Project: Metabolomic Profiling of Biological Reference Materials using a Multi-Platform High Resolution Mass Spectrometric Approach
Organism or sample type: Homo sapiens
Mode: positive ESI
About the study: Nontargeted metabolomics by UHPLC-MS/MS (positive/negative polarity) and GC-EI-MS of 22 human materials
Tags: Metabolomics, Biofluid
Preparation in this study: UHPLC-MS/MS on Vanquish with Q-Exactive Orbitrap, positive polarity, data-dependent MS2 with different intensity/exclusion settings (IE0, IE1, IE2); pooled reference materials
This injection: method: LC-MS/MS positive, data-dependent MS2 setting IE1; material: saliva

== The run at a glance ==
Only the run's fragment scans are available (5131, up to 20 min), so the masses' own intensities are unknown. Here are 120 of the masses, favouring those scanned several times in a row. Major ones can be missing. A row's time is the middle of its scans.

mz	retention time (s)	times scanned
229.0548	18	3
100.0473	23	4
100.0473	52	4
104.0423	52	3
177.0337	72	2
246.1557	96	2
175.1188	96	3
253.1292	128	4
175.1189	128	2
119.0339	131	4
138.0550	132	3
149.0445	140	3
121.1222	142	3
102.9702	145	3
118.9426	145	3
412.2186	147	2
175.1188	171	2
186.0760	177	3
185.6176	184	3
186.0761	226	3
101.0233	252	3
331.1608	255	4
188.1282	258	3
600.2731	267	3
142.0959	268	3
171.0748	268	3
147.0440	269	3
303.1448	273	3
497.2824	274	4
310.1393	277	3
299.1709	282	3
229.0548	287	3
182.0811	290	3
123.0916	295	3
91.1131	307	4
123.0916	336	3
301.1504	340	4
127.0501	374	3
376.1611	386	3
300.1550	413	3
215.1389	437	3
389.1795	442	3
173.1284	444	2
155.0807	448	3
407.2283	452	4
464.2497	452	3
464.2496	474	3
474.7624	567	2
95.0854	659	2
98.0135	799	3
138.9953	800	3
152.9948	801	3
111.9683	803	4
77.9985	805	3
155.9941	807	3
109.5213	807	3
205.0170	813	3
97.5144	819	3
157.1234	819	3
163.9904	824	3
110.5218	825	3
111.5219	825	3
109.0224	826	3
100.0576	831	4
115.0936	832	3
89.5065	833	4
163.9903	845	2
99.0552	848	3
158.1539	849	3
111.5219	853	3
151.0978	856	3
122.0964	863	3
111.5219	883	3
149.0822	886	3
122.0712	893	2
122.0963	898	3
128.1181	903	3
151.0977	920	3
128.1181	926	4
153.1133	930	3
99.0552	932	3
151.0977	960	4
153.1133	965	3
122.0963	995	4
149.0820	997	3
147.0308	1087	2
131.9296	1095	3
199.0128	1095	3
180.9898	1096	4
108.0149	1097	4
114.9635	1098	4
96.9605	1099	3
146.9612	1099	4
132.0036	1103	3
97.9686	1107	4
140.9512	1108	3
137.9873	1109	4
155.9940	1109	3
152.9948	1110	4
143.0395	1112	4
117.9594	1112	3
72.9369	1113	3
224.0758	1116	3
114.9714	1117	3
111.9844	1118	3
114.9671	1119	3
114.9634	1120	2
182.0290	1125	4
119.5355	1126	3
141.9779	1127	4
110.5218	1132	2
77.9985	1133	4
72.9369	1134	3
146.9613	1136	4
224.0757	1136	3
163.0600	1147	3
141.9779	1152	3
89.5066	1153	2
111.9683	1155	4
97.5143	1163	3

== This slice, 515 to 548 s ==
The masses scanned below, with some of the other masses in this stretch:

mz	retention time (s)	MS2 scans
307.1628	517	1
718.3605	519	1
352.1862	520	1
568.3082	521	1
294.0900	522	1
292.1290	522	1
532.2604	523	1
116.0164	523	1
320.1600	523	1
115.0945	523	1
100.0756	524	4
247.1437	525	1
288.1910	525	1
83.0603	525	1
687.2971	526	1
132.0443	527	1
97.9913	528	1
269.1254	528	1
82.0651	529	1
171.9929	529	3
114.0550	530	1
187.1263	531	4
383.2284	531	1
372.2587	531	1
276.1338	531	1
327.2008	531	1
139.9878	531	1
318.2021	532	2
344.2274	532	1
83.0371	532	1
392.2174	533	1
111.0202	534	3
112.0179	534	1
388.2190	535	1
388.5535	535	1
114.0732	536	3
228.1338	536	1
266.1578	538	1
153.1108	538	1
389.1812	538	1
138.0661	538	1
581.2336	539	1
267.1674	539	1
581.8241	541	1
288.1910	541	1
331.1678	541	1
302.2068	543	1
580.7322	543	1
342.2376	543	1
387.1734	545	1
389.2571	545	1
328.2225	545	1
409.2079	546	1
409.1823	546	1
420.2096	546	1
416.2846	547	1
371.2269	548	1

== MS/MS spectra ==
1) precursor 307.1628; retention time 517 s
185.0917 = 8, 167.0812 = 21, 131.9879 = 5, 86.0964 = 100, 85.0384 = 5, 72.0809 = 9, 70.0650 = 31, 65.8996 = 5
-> Tentative composition C14H24N2NaO4+. This ion alone may not settle the call.
Peak formulas, by exact mass:
70.0650 C4H8N+
72.0809 C4H10N+
86.0964 C5H12N+
167.0812 C8H11N2O2+
185.0917 C8H13N2O3+

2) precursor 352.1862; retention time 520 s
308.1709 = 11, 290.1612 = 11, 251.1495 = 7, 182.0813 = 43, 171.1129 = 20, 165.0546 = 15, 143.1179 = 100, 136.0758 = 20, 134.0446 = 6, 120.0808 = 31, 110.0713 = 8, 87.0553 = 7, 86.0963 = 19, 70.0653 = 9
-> Likely formula C17H25N3O5 ([M+H]+, ion C17H26N3O5+).
Peak formulas, by exact mass:
70.0653 C4H8N+
86.0963 C5H12N+
87.0553 C3H7N2O+
110.0713 C5H8N3+
120.0808 C8H10N+
134.0446 C4H8NO4+
136.0758 C8H10NO+
143.1179 C7H15N2O+
165.0546 C9H9O3+
171.1129 C8H15N2O2+
182.0813 C9H12NO3+
Structure candidates for C17H25N3O5 [M+H]+, most likely first:
Gly-Leu-Tyr, CC(C)CC(NC(=O)CN)C(=O)NC(Cc1ccc(O)cc1)C(=O)O, p=20%
Gly-Ile-Tyr, CCC(C)C(NC(=O)CN)C(=O)NC(Cc1ccc(O)cc1)C(=O)O, p=12%
something else, p=68%

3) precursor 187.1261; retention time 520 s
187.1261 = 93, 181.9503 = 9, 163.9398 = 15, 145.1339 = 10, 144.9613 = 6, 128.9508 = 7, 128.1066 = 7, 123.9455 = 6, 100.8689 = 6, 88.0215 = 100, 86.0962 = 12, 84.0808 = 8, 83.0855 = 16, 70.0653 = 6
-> [M+H]+ of C9H18N2S; best candidate, uncertain: 3-cyclohexyl-1,1-dimethylthiourea, CN(C)C(=S)NC1CCCCC1.
Peak formulas, by exact mass:
70.0653 C4H8N+
83.0855 C6H11+
84.0808 C5H10N+
86.0962 C5H12N+
88.0215 C3H6NS+ (C6H13N lost)
187.1261 C9H19N2S+ precursor
Structure candidates for C9H18N2S [M+H]+, most likely first:
3-cyclohexyl-1,1-dimethylthiourea, CN(C)C(=S)NC1CCCCC1, p=55%
something else, p=45%

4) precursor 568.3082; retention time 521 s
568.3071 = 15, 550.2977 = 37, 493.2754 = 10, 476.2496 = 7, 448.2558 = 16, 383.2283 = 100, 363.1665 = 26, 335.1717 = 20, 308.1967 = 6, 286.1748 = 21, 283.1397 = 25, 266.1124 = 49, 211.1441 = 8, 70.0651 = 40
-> Likely formula C25H41N7O8 ([M+H]+, ion C25H42N7O8+). Likely class: Polypeptides.
Peak formulas, by exact mass:
70.0651 C4H8N+
211.1441 C11H19N2O2+
266.1124 C10H14N6O3+•
286.1748 C11H22N6O3+•
308.1967 C16H26N3O3+
335.1717 C16H23N4O4+
363.1665 C17H23N4O5+
383.2283 C18H31N4O5+
448.2558 C22H34N5O5+
476.2496 C23H34N5O6+ (C2H8N2O2 lost)
493.2754 C23H37N6O6+ (C2H5NO2 lost)
550.2977 C25H40N7O7+ (H2O lost)
568.3071 C25H42N7O8+ precursor

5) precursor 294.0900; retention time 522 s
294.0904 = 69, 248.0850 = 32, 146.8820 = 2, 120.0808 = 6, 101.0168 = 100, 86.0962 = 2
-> Likely formula C13H15N3O3S ([M+H]+, ion C13H16N3O3S+).
Peak formulas, by exact mass:
101.0168 C3H5N2S+
120.0808 C8H10N+
248.0850 C12H14N3OS+ (CH2O2 lost)
294.0904 C13H16N3O3S+ precursor
Structure candidates for C13H15N3O3S [M+H]+, most likely first:
NC1=NC(C(=O)NC(Cc2ccccc2)C(=O)O)CS1 (in silico), p=21%
something else, p=79%

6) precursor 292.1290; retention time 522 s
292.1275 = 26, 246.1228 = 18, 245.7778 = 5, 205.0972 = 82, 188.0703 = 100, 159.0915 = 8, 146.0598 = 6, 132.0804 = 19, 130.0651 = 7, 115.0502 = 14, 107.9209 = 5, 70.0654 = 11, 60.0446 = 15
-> [M+H]+ of C14H17N3O4; probably NC(CO)C(=O)NC(Cc1c[nH]c2ccccc12)C(=O)O or a near isomer. Likely class: Carboxylic acids and derivatives.
Peak formulas, by exact mass:
60.0446 C2H6NO+
70.0654 C4H8N+
115.0502 C4H7N2O2+
130.0651 C9H8N+
132.0804 C9H10N+
146.0598 C9H8NO+
159.0915 C10H11N2+
188.0703 C11H10NO2+
205.0972 C11H13N2O2+ (C3H5NO2 lost)
246.1228 C13H16N3O2+ (CH2O2 lost)
292.1275 C14H18N3O4+ precursor

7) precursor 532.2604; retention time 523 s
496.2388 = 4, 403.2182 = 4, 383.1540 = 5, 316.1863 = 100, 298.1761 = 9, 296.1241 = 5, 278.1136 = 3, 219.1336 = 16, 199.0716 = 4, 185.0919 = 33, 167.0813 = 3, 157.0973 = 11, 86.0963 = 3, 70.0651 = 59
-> Likely formula C22H37N5O10 ([M+H]+, ion C22H38N5O10+). Likely class: Polypeptides.
Peak formulas, by exact mass:
70.0651 C4H8N+
157.0973 C7H13N2O2+
185.0919 C8H13N2O3+
219.1336 C9H19N2O4+
296.1241 C13H18N3O5+
298.1761 C14H24N3O4+
316.1863 C14H26N3O5+

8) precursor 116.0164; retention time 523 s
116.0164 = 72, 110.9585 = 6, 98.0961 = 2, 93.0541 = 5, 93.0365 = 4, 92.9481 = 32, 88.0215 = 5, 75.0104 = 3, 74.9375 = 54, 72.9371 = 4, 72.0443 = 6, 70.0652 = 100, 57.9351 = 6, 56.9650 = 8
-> Reads as inorganic or metal-containing ion.

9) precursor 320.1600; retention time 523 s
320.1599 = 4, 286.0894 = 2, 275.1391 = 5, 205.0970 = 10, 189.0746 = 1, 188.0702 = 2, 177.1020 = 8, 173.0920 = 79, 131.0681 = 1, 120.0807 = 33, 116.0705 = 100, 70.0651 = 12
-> Ion formula C16H22N3O4+; adduct and structure open. Likely class: Carboxylic acids and derivatives.
Peak formulas, by exact mass:
70.0651 C4H8N+
116.0705 C5H10NO2+
120.0807 C8H10N+
173.0920 C7H13N2O3+
177.1020 C10H13N2O+
205.0970 C11H13N2O2+
275.1391 C15H19N2O3+ (CH3NO lost)
320.1599 C16H22N3O4+ precursor

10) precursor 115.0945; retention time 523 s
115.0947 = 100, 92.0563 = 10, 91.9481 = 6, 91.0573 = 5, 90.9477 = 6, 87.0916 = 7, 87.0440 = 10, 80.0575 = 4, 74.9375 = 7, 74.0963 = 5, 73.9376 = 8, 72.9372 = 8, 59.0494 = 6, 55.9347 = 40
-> Ion formula C6H12NO+; adduct and structure open. The selected precursor is its M+1 isotope peak.

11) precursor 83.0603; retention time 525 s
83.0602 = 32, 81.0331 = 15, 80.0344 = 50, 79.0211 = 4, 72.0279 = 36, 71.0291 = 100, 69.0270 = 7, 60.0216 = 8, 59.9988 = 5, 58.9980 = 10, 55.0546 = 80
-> Likely formula C4H6N2 ([M+H]+, ion C4H7N2+).

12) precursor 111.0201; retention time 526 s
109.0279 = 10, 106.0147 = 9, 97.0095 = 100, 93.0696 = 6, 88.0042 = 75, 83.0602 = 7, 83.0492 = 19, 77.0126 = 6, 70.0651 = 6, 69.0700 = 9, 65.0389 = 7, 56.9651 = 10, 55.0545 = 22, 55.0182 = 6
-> Tentative composition C4H8KO+. This ion alone may not settle the call. Much of the strong signal is not assigned to this ion.

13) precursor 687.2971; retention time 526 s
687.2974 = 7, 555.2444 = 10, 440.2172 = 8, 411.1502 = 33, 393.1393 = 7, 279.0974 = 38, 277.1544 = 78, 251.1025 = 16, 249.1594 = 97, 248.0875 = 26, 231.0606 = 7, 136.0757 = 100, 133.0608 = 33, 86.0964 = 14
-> Likely formula C32H42N6O11 ([M+H]+, ion C32H43N6O11+).
Peak formulas, by exact mass:
86.0964 C5H12N+
133.0608 C4H9N2O3+
136.0757 C8H10NO+
231.0606 C8H11N2O6+
248.0875 C8H14N3O6+
249.1594 C14H21N2O2+
251.1025 C12H15N2O4+
277.1544 C15H21N2O3+
279.0974 C13H15N2O5+
411.1502 C17H23N4O8+
440.2172 C24H30N3O5+
555.2444 C28H35N4O8+
687.2974 C32H43N6O11+ precursor

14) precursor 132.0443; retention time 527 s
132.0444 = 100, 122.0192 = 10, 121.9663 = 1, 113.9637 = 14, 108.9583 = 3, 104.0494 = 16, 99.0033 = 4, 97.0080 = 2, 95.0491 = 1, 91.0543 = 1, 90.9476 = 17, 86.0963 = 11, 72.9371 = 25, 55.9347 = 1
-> Tentative composition C8H6NO+. The call may need more than this one scan.

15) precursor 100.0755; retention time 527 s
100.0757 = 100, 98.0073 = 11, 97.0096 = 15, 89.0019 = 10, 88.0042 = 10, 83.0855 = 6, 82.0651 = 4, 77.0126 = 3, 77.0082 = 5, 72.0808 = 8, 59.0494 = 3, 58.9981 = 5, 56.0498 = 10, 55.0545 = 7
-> Ion formula C5H10NO+; adduct and structure open.

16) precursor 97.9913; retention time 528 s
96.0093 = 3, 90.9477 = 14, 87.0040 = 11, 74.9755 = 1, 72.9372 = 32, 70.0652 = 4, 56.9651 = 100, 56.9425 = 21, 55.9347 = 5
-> Reads as inorganic or metal-containing ion.

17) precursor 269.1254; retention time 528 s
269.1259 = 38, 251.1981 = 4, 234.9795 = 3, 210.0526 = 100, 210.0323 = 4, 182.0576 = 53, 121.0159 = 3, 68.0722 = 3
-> Likely formula C14H18N2O2 ([M+Na]+, ion C14H18N2NaO2+). This scan alone may not settle the call.
Peak formulas, by exact mass:
182.0576 C10H9NNaO+ (C4H9NO lost)
210.0526 C11H9NNaO2+ (C3H9N lost)
269.1259 C14H18N2NaO2+ precursor
Structure candidates, most likely first:
3-(1H-indol-3-yl)-2-(propylamino)propanoic acid, CCCNC(Cc1c[nH]c2ccccc12)C(=O)O as [M+Na]+, p=11%
Hypaphorine, C[N+](C)(C)C(Cc1c[nH]c2ccccc12)C(=O)O as [M+Na]+, p=10%
something else, p=79%

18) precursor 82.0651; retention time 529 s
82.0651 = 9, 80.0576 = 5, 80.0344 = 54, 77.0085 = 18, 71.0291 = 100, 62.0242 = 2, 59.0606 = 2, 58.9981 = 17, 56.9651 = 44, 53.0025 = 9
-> Ion formula C5H8N+; adduct and structure open. This ion alone may not settle the call. Much of the strong signal is not assigned to this ion.

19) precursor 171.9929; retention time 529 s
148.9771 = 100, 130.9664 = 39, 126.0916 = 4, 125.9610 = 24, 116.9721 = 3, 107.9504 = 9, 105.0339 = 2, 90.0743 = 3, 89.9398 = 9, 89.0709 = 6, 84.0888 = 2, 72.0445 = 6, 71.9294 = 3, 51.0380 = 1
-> Reads as inorganic or metal-containing ion.

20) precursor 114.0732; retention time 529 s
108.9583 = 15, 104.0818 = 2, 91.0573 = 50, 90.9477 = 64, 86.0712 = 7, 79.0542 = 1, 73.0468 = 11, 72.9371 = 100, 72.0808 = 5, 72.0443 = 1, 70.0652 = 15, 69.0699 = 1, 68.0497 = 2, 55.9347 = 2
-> Unknown.

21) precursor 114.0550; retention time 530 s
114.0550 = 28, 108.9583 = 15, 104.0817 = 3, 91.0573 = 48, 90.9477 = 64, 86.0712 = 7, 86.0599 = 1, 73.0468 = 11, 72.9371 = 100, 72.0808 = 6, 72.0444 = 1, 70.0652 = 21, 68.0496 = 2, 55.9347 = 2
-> Tentative composition C5H8NO2+. Possibly formed in the source. Much of the strong signal is not assigned to this ion.

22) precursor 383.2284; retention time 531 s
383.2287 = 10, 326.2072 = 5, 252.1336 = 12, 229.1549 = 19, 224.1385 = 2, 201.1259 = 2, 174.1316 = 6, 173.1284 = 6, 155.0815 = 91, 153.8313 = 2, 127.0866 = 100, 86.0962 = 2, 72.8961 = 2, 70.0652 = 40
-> Likely formula C18H30N4O5 ([M+H]+, ion C18H31N4O5+). Likely class: Polypeptides.
Peak formulas, by exact mass:
70.0652 C4H8N+
127.0866 C6H11N2O+
155.0815 C7H11N2O2+
173.1284 C8H17N2O2+
229.1549 C11H21N2O3+
252.1336 C12H18N3O3+
326.2072 C16H28N3O4+ (C2H3NO lost)
383.2287 C18H31N4O5+ precursor
Structure candidates for C18H30N4O5 [M+H]+, most likely first:
CC(C)CC(NC(=O)C1CCCN1C(=O)C1CCCN1C(=O)CN)C(=O)O (in silico), p=10%
CCC(C)C(NC(=O)C1CCCN1C(=O)C1CCCN1C(=O)CN)C(=O)O (in silico), p=6%
something else, p=84%

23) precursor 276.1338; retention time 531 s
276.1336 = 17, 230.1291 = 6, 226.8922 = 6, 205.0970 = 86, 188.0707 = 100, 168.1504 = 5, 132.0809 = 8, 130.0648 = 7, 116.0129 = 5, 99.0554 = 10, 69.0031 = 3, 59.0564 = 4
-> [M+H]+ of C14H17N3O3; probably Alanyl-tryptophan, CC(N)C(=O)NC(Cc1c[nH]c2ccccc12)C(=O)O or a near isomer. Likely class: Carboxylic acids and derivatives.
Peak formulas, by exact mass:
99.0554 C4H7N2O+
130.0648 C9H8N+
132.0809 C9H10N+
188.0707 C11H10NO2+ (C3H8N2O lost)
205.0970 C11H13N2O2+ (C3H5NO lost)
230.1291 C13H16N3O+ (CH2O2 lost)
276.1336 C14H18N3O3+ precursor

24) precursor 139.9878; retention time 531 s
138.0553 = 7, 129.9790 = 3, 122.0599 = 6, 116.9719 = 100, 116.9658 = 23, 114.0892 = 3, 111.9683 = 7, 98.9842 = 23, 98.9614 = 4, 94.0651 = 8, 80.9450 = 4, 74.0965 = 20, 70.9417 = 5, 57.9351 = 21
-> Reads as inorganic or metal-containing ion.

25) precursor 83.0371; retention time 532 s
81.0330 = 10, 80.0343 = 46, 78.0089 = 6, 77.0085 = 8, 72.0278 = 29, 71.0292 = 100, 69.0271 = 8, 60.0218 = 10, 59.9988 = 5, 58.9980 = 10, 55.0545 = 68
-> Unknown.

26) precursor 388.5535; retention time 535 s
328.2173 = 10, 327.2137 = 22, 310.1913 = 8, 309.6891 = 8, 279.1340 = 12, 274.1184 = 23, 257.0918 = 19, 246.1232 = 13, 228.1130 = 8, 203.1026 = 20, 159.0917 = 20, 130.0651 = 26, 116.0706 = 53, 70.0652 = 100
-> By mass alone: 159.0917 C10H11N2+, 130.0651 C9H8N+, 116.0706 C5H10NO2+, 70.0652 C4H8N+.

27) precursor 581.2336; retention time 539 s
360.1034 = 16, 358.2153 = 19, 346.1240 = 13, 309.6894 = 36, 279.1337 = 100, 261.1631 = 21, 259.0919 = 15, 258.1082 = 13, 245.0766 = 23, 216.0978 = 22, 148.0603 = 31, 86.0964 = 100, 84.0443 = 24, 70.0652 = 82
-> By mass alone: 148.0603 C5H10NO4+, 86.0964 C5H12N+, 84.0443 C4H6NO+, 70.0652 C4H8N+.

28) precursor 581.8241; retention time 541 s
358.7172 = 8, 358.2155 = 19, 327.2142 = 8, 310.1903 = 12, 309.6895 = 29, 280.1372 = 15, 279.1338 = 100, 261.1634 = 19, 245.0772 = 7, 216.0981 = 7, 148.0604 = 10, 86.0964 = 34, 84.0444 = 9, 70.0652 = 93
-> By mass alone: 148.0604 C5H10NO4+, 86.0964 C5H12N+, 84.0444 C4H6NO+, 70.0652 C4H8N+.

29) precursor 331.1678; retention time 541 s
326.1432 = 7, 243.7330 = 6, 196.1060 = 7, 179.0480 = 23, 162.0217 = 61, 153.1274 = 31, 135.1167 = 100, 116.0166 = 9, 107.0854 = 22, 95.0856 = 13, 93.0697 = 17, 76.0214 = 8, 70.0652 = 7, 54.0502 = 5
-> Ion formula C15H27N2O4S+; adduct and structure open. Likely class: Carboxylic acids and derivatives.
Peak formulas, by exact mass:
70.0652 C4H8N+
76.0214 C2H6NS+
93.0697 C7H9+
95.0856 C7H11+
107.0854 C8H11+
116.0166 C4H6NOS+
135.1167 C10H15+
153.1274 C10H17O+
162.0217 C5H8NO3S+
179.0480 C5H11N2O3S+

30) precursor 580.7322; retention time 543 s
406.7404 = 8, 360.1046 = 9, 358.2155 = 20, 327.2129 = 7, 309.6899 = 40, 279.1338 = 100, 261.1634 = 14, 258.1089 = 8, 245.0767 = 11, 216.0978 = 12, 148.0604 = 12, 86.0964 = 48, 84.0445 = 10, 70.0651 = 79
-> By mass alone: 148.0604 C5H10NO4+, 86.0964 C5H12N+, 84.0445 C4H6NO+, 70.0651 C4H8N+.

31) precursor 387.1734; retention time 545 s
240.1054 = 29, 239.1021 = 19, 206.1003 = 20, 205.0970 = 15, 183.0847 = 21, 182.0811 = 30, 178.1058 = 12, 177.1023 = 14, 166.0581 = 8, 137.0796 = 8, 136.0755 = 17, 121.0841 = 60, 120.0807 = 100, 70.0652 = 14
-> By mass alone: 136.0755 C8H10NO+, 120.0807 C8H10N+, 70.0652 C4H8N+.

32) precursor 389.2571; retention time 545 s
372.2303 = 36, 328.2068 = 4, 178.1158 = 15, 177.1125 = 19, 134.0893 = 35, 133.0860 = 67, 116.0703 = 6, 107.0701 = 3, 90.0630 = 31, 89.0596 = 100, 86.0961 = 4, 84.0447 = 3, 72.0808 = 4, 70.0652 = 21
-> Ion formula C16H38NO9+; adduct and structure open. The selected precursor is its M+1 isotope peak.

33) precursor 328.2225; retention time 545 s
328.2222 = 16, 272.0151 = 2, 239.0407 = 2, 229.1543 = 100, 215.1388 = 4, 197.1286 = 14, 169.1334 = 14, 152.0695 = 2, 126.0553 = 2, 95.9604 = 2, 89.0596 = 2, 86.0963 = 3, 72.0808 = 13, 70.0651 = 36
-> Tentatively Diprotin B, CC(C)CC(NC(=O)C1CCCN1C(=O)C(N)C(C)C)C(=O)O or a related isomer (C16H29N3O4, [M+H]+). Likely class: Carboxylic acids and derivatives.
Peak formulas, by exact mass:
70.0651 C4H8N+
72.0808 C4H10N+
169.1334 C9H17N2O+
197.1286 C10H17N2O2+
229.1543 C11H21N2O3+ (C5H9NO lost)
328.2222 C16H30N3O4+ precursor
Structure candidates for C16H29N3O4 [M+H]+, most likely first:
Diprotin B, CC(C)CC(NC(=O)C1CCCN1C(=O)C(N)C(C)C)C(=O)O, p=30%
CCC(C)C(NC(=O)C1CCCN1C(=O)C(N)C(C)C)C(=O)O, p=11%
something else, p=59%

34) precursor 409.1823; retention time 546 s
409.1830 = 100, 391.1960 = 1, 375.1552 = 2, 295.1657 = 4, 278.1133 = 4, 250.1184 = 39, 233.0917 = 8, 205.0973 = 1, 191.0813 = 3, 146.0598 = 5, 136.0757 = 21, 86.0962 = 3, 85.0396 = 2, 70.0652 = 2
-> Tentative composition C19H30NaO8+. The call may need more than this one scan.
Peak formulas, by exact mass:
278.1133 C13H19NaO5+•
409.1830 C19H30NaO8+ precursor

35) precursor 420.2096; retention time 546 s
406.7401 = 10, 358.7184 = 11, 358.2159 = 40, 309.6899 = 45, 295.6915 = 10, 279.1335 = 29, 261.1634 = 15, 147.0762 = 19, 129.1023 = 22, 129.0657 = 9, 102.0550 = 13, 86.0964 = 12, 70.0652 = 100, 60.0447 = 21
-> By mass alone: 147.0762 C5H11N2O3+, 129.1023 C6H13N2O+, 129.0657 C5H9N2O2+, 102.0550 C4H8NO2+, 86.0964 C5H12N+, 70.0652 C4H8N+, 60.0447 C2H6NO+.

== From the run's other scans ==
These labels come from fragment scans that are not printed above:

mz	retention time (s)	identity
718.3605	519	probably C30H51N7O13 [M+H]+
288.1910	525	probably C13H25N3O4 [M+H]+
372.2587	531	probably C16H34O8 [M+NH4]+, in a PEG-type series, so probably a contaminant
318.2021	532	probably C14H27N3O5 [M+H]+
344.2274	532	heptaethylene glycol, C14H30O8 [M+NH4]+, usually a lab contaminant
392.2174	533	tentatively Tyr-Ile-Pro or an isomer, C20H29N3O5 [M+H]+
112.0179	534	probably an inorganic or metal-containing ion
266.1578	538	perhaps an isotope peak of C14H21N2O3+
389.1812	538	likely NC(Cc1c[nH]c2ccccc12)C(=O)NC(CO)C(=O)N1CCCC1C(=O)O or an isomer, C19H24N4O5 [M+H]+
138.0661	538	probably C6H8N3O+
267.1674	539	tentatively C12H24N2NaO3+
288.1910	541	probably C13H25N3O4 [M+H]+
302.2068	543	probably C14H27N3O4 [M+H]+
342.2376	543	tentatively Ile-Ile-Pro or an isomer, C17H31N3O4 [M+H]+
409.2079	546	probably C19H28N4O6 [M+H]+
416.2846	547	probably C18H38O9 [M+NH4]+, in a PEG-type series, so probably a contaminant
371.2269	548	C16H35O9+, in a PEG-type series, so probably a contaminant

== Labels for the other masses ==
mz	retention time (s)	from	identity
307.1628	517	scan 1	tentatively C14H24N2NaO4+
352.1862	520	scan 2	probably C17H25N3O5 [M+H]+
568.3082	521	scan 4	probably C25H41N7O8 [M+H]+
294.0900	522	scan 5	probably C13H15N3O3S [M+H]+
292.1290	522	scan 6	likely NC(CO)C(=O)NC(Cc1c[nH]c2ccccc12)C(=O)O or an isomer, C14H17N3O4 [M+H]+
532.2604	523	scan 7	probably C22H37N5O10 [M+H]+
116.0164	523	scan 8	probably an inorganic or metal-containing ion
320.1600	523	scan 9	C16H22N3O4+
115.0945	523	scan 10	perhaps an isotope peak of C6H12NO+
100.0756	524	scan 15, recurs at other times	probably C5H10NO+ (perhaps background, or a peak's tail)
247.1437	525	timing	probably [M+H]+ of the molecule that gives 269.1254 (C14H18N2O2)
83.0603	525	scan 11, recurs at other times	probably C4H6N2 [M+H]+ (perhaps background, or a peak's tail)
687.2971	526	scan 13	probably C32H42N6O11 [M+H]+
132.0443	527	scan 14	tentatively C8H6NO+
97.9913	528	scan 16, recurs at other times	probably an inorganic or metal-containing ion (perhaps background, or a peak's tail)
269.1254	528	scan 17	probably C14H18N2O2 [M+Na]+
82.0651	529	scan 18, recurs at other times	probably C5H8N+ (the spectrum may be mixed) (perhaps background, or a peak's tail)
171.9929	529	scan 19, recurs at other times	probably an inorganic or metal-containing ion (perhaps background, or a peak's tail)
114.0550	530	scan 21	tentatively C5H8NO2+ (the spectrum may be mixed)
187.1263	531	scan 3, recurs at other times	tentatively 3-cyclohexyl-1,1-dimethylthiourea, C9H18N2S [M+H]+ (perhaps background, or a peak's tail)
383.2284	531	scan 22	probably C18H30N4O5 [M+H]+
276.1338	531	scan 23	likely Alanyl-tryptophan or an isomer, C14H17N3O3 [M+H]+
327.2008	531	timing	probably [M+H]+ of the molecule that gives 344.2274 (heptaethylene glycol), usually a lab contaminant
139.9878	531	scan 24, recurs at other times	probably an inorganic or metal-containing ion (perhaps background, or a peak's tail)
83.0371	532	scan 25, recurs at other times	unlabelled (perhaps background, or a peak's tail)
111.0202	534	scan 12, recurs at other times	tentatively C4H8KO+ (the spectrum may be mixed) (perhaps background, or a peak's tail)
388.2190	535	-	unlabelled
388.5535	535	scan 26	unlabelled
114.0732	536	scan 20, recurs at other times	unlabelled (perhaps background, or a peak's tail)
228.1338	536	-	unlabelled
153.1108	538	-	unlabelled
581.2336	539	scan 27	unlabelled
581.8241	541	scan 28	unlabelled
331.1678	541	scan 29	C15H27N2O4S+
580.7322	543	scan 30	unlabelled
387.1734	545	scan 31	unlabelled
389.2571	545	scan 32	perhaps an isotope peak of C16H38NO9+
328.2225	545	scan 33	tentatively Diprotin B or an isomer, C16H29N3O4 [M+H]+
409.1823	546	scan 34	tentatively C19H30NaO8+
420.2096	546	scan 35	unlabelled

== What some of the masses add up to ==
- At 528 s, 2 masses probably come from one molecule, C14H18N2O2: 269.1254 [M+Na]+ and 247.1437 [M+H]+.
- At 532 s, 2 masses probably come from one molecule, heptaethylene glycol (C14H30O8), usually a lab contaminant: 344.2274 [M+NH4]+ and 327.2008 [M+H]+.